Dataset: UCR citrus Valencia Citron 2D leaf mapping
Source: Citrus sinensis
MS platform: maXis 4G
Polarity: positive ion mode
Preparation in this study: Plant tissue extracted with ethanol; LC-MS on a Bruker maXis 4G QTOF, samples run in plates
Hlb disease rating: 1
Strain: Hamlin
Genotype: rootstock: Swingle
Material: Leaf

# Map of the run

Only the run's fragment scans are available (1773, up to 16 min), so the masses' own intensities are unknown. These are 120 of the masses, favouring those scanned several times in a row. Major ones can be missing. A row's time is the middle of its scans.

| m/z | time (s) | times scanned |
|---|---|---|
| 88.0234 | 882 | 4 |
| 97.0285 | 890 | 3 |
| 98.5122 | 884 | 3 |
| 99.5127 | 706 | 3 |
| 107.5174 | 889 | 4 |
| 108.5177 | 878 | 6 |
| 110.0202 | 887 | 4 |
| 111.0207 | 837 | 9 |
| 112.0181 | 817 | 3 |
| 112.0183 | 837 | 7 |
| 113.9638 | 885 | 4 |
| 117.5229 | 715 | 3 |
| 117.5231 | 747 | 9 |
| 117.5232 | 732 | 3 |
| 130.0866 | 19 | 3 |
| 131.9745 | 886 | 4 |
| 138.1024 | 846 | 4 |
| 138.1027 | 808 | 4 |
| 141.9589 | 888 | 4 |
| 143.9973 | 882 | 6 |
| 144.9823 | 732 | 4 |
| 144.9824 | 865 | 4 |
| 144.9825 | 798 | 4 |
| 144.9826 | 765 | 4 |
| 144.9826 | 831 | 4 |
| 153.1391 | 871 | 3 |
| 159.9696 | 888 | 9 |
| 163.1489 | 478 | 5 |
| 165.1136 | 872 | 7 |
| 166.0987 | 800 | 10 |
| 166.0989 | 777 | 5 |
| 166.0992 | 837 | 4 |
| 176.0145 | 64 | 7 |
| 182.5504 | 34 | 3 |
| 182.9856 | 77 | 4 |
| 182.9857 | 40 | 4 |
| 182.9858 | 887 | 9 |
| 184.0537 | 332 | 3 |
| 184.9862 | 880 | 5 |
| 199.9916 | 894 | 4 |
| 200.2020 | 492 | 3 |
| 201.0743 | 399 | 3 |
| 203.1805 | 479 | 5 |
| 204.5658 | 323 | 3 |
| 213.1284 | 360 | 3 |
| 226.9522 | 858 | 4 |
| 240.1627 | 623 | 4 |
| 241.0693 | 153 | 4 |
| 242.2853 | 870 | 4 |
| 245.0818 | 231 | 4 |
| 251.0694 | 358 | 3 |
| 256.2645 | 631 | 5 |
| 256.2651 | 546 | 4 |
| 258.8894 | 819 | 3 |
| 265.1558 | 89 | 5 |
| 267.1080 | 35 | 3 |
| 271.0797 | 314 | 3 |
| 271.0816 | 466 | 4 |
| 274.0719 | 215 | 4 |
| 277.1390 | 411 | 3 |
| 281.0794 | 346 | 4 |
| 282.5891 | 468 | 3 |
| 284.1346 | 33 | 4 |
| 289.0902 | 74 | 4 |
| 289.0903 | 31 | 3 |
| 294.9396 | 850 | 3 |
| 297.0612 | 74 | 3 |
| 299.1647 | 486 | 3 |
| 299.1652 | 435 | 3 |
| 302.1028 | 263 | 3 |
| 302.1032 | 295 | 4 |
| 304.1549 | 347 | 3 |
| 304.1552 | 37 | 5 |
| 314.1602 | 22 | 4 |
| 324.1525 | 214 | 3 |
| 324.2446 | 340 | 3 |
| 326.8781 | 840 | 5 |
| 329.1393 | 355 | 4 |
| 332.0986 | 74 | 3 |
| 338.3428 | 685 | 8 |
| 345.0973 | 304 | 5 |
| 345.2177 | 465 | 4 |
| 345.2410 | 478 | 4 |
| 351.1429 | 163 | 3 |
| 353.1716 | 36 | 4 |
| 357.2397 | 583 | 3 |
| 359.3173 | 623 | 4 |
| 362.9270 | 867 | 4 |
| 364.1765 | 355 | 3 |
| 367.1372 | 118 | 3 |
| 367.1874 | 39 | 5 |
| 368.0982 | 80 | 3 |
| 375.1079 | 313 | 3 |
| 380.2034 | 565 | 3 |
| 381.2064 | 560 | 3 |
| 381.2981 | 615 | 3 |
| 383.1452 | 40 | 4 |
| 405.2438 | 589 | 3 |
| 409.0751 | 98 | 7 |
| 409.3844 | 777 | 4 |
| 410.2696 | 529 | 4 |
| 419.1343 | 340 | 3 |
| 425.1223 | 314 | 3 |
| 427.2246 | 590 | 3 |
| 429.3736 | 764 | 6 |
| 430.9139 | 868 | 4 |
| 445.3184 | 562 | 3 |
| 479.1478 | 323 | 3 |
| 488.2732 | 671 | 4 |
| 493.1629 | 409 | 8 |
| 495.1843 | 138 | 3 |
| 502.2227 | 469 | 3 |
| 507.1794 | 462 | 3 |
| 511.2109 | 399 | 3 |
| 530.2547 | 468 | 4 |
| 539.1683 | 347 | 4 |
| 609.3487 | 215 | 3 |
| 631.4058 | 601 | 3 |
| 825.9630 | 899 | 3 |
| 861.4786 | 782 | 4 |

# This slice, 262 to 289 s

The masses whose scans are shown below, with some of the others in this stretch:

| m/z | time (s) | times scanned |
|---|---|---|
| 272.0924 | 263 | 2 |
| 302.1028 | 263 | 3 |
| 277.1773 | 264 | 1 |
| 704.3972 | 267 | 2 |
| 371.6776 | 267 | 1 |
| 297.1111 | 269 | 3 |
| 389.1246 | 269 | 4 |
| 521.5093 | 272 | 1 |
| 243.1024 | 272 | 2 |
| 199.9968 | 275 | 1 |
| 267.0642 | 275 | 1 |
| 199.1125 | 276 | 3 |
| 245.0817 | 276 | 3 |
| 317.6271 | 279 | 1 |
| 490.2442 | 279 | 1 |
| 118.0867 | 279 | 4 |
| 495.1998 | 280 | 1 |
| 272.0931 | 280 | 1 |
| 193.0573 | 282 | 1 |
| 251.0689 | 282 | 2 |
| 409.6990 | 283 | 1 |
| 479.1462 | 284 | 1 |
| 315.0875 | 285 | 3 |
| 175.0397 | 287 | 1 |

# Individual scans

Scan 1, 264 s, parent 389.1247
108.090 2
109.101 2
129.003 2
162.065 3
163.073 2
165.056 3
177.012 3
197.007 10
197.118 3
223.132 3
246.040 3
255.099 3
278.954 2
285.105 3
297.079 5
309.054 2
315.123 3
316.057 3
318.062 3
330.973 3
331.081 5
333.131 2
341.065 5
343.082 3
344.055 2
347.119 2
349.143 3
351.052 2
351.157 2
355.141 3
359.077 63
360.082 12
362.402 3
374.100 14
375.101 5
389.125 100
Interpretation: C20H21O8+; most likely C20H20O8 as [M+H]+. No structure assigned. Estimated probability 0.88.
Chance of each structure for C20H20O8 [M+H]+:
  5-Demethylnobiletin, COc1ccc(-c2cc(=O)c3c(O)c(OC)c(OC)c(OC)c3o2)cc1OC: 0.10
  UNII-8YB4C23QVN, COc1ccc(-c2cc(=O)c3c(OC)c(OC)c(O)c(OC)c3o2)cc1OC: 0.07
  4'-hydroxy-3',5,6,7,8-pentamethoxyflavone, COc1cc(-c2cc(=O)c3c(OC)c(OC)c(OC)c(OC)c3o2)ccc1O: 0.03
  other: 0.80
Assigned peaks:
  389.125 precursor
  359.077 C18H15O8+ loss of C2H6
  343.082 C18H15O7+ loss of C2H6O
  341.065 C18H13O7+
  331.081 C17H15O7+ loss of C3H6O
  315.123 C18H19O5+ loss of C2H2O3
  197.007 C8H5O6+
  165.056 C9H9O3+

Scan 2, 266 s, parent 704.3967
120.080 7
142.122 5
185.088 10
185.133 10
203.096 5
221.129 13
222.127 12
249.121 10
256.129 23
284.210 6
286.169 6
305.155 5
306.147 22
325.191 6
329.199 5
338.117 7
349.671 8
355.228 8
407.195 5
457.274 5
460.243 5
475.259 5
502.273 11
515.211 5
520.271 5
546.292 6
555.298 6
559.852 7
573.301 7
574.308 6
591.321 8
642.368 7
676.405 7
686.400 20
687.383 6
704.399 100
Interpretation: C34H54N7O9+; most likely C34H53N7O9 as [M+H]+. No structure assigned. This scan alone may not settle the call. Estimated probability 0.82.
Assigned peaks:
  704.399 precursor
  676.405 C33H54N7O8+ loss of CO
  591.321 C33H43N4O6+
  515.211 C25H31N4O8+
  325.191 C20H25N2O2+
  222.127 C16H16N+
  221.129 C12H17N2O2+
  185.133 C14H17+
  142.122 C8H16NO+
  120.080 C8H10N+

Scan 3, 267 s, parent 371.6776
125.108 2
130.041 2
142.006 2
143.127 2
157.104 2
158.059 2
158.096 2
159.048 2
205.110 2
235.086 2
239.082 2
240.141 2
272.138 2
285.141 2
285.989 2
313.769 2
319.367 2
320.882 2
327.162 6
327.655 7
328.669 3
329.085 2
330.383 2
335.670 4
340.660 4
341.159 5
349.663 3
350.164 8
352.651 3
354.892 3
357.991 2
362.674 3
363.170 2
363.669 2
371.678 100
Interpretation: Neutral losses: HNCO to 328.669. Low-mass fragments fit 158.096 C11H12N+, 125.108 C7H13N2+.

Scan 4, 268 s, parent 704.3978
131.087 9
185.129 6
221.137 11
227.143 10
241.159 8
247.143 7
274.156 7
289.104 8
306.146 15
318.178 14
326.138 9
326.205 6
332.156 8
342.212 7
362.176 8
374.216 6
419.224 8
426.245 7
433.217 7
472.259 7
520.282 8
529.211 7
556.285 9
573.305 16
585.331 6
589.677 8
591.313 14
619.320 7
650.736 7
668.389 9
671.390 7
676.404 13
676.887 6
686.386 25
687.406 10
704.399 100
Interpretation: C34H54N7O9+; most likely C34H53N7O9 as [M+H]+. No structure assigned. Estimated probability 0.83. Class: Carboxylic acids and derivatives. This scan alone may not settle the call.
Assigned peaks:
  704.399 precursor
  686.386 C34H52N7O8+ loss of H2O
  676.404 C33H54N7O8+ loss of CO
  619.320 C33H43N6O6+
  585.331 C31H45N4O7+
  332.156 C12H22N5O6+
  318.178 C12H24N5O5+
  247.143 C14H19N2O2+
  241.159 C17H21O+
  227.143 C16H19O+
  185.129 C9H17N2O2+
  131.087 C10H11+

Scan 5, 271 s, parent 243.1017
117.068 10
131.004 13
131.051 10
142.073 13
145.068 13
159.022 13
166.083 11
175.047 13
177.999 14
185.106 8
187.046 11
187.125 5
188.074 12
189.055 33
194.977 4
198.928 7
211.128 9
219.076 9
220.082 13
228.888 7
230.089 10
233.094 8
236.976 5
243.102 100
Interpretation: Ion formula probably C15H15O3+.

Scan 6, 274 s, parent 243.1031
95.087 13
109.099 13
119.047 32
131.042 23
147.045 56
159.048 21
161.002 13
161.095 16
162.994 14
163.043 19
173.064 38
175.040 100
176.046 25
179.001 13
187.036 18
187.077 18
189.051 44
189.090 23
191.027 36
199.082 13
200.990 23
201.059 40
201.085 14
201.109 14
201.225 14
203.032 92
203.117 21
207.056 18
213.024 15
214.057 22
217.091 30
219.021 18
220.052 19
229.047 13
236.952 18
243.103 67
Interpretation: Ion formula probably C15H15O3+. This scan alone may not settle the call. Some main peaks are unassigned, so the spectrum may be mixed.

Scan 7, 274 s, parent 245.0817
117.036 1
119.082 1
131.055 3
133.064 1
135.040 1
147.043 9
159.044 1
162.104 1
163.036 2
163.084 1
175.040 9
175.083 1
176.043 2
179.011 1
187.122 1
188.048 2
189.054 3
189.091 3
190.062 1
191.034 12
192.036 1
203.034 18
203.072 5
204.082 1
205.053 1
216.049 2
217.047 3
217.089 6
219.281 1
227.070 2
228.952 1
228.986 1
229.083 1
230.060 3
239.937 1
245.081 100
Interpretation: C14H13O4+; most likely C14H12O4 as [M+H]+. No structure assigned. Estimated probability 0.86.
Assigned peaks:
  245.081 precursor
  227.070 C14H11O3+ loss of H2O
  203.072 C12H11O3+ loss of C2H2O
  203.034 C11H7O4+ loss of C3H6
  191.034 C10H7O4+ loss of C4H6
  189.091 C12H13O2+ loss of C2O2
  189.054 C11H9O3+ loss of C3H4O
  175.040 C10H7O3+ loss of C4H6O
  159.044 C10H7O2+ loss of C4H6O2
  147.043 C9H7O2+ loss of C5H6O2
  133.064 C9H9O+

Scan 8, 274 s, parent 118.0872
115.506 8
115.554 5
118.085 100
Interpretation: Composition C5H12NO2+; not identified further. This scan alone may not settle the call.

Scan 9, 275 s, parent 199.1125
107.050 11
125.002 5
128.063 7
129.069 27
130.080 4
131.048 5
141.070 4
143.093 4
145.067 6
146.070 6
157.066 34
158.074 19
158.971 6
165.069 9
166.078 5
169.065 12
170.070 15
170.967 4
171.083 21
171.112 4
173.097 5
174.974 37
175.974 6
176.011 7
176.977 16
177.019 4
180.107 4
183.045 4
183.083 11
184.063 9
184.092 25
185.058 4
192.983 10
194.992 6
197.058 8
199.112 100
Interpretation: Composition C14H15O+; not identified further. This scan alone may not settle the call.

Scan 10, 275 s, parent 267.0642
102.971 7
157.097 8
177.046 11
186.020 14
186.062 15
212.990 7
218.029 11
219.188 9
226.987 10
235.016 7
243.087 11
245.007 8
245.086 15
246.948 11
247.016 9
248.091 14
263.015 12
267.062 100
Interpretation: Elutes with scan 7, and the two masses fit one molecule, C14H12O4, as [M+H]+ there and [M+Na]+ here. That would make the ion C14H12NaO4+.

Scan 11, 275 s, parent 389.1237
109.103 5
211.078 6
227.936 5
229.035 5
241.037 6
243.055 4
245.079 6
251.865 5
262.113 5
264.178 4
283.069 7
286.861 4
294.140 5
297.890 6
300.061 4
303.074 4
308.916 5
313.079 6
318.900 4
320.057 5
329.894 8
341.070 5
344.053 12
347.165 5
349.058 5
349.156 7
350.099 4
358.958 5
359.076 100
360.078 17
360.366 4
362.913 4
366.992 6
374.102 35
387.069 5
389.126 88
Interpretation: C20H21O8+; most likely C20H20O8 as [M+H]+. No structure assigned. Estimated probability 0.85. Class: Flavonoids.
Assigned peaks:
  389.126 precursor
  359.076 C18H15O8+ loss of C2H6
  245.079 C14H13O4+
  229.035 C9H9O7+

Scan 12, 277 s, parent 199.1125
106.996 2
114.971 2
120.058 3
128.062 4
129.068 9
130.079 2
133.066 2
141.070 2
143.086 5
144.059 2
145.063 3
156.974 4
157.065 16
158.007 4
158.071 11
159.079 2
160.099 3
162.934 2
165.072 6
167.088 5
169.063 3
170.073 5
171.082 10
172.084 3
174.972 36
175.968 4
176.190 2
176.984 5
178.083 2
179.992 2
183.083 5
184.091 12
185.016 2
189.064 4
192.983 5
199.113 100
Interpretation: Composition C14H15O+; not identified further. This scan alone may not settle the call.

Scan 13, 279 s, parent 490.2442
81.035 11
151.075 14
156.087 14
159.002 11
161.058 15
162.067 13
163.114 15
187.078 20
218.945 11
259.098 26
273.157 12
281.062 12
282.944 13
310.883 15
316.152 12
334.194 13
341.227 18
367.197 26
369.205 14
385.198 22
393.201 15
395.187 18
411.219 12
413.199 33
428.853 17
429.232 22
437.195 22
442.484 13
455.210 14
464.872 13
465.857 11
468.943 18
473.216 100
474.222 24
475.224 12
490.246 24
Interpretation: Ion formula probably C26H36NO8+. This scan alone may not settle the call. Estimated probability 0.80.
Assigned peaks:
  490.246 precursor
  473.216 C26H33O8+ loss of NH3
  455.210 C26H31O7+ loss of H2O + NH3
  437.195 C26H29O6+ loss of 2 H2O + NH3
  411.219 C25H31O5+ loss of CH5NO3
  395.187 C24H27O5+
  385.198 C23H29O5+
  369.205 C23H29O4+
  161.058 C10H9O2+
  151.075 C9H11O2+

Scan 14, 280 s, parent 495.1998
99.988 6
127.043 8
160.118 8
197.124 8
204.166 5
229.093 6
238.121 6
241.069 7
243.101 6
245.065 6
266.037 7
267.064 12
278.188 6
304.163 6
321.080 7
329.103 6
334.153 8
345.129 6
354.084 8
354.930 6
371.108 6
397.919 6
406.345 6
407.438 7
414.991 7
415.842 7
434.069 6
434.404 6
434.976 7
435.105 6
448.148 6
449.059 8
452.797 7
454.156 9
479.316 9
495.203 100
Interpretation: Ion formula probably C26H32NaO8+. This scan alone may not settle the call.

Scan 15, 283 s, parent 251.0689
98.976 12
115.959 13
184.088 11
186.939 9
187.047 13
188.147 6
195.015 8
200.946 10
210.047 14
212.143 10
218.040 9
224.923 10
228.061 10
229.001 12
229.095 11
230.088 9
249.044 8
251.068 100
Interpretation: Composition C14H12NaO3+; not identified further. This ion alone may not settle the call.

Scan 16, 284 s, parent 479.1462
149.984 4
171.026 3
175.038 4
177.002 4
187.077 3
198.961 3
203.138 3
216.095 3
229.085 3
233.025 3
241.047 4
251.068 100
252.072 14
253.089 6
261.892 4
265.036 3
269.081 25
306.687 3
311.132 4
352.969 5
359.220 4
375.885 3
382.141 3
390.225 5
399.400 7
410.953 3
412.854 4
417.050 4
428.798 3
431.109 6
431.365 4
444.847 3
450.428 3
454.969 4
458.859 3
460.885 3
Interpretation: Composition C28H24NaO6+; not identified further. This scan alone may not settle the call. Estimated probability 0.97.
Assigned peaks:
  269.081 C16H13O4+
  251.068 C14H12NaO3+
  175.038 C10H7O3+

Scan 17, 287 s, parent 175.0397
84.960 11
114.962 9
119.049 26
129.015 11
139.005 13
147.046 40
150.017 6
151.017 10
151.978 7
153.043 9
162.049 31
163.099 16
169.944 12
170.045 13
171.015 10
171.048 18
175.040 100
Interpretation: Composition C10H7O3+; not identified further. This scan alone may not settle the call.

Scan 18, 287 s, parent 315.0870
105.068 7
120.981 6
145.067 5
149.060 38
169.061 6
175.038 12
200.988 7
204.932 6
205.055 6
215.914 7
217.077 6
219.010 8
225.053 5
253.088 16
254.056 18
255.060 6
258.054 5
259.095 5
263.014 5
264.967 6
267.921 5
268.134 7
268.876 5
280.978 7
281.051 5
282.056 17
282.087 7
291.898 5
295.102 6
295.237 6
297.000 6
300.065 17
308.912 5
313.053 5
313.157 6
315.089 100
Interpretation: C17H15O6+; most likely C17H14O6 as [M+H]+. No structure assigned.

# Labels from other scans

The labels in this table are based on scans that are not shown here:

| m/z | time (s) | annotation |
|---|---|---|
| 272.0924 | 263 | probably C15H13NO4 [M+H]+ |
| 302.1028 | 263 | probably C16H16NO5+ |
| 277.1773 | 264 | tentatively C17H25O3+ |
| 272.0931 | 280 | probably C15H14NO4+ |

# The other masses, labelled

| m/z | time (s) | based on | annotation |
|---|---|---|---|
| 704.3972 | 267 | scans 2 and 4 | probably C34H53N7O9 [M+H]+ |
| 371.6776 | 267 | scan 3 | unassigned |
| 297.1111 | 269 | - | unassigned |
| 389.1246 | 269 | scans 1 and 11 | probably C20H20O8 [M+H]+ |
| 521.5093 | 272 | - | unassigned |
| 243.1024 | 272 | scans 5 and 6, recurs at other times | tentatively C15H15O3+ (perhaps background, or a peak's tail) |
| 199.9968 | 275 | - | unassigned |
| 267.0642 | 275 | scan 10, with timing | probably [M+Na]+ of the molecule that gives 245.0817 (C14H12O4) |
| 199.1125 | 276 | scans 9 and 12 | probably C14H15O+ |
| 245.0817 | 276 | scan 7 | probably C14H12O4 [M+H]+ |
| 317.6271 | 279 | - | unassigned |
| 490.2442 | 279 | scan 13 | tentatively C26H36NO8+ |
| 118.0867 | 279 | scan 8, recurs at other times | probably C5H12NO2+ (perhaps background, or a peak's tail) |
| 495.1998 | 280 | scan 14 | tentatively C26H32NaO8+ |
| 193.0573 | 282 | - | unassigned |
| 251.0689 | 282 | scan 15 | probably C14H12NaO3+ |
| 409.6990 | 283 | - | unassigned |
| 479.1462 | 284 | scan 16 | probably C28H24NaO6+ |
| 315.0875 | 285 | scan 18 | probably C17H14O6 [M+H]+ |
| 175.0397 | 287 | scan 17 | probably C10H7O3+ |

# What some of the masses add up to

- At 276 s, 2 masses probably come from one molecule, C14H12O4: 245.0817 [M+H]+ and 267.0642 [M+Na]+.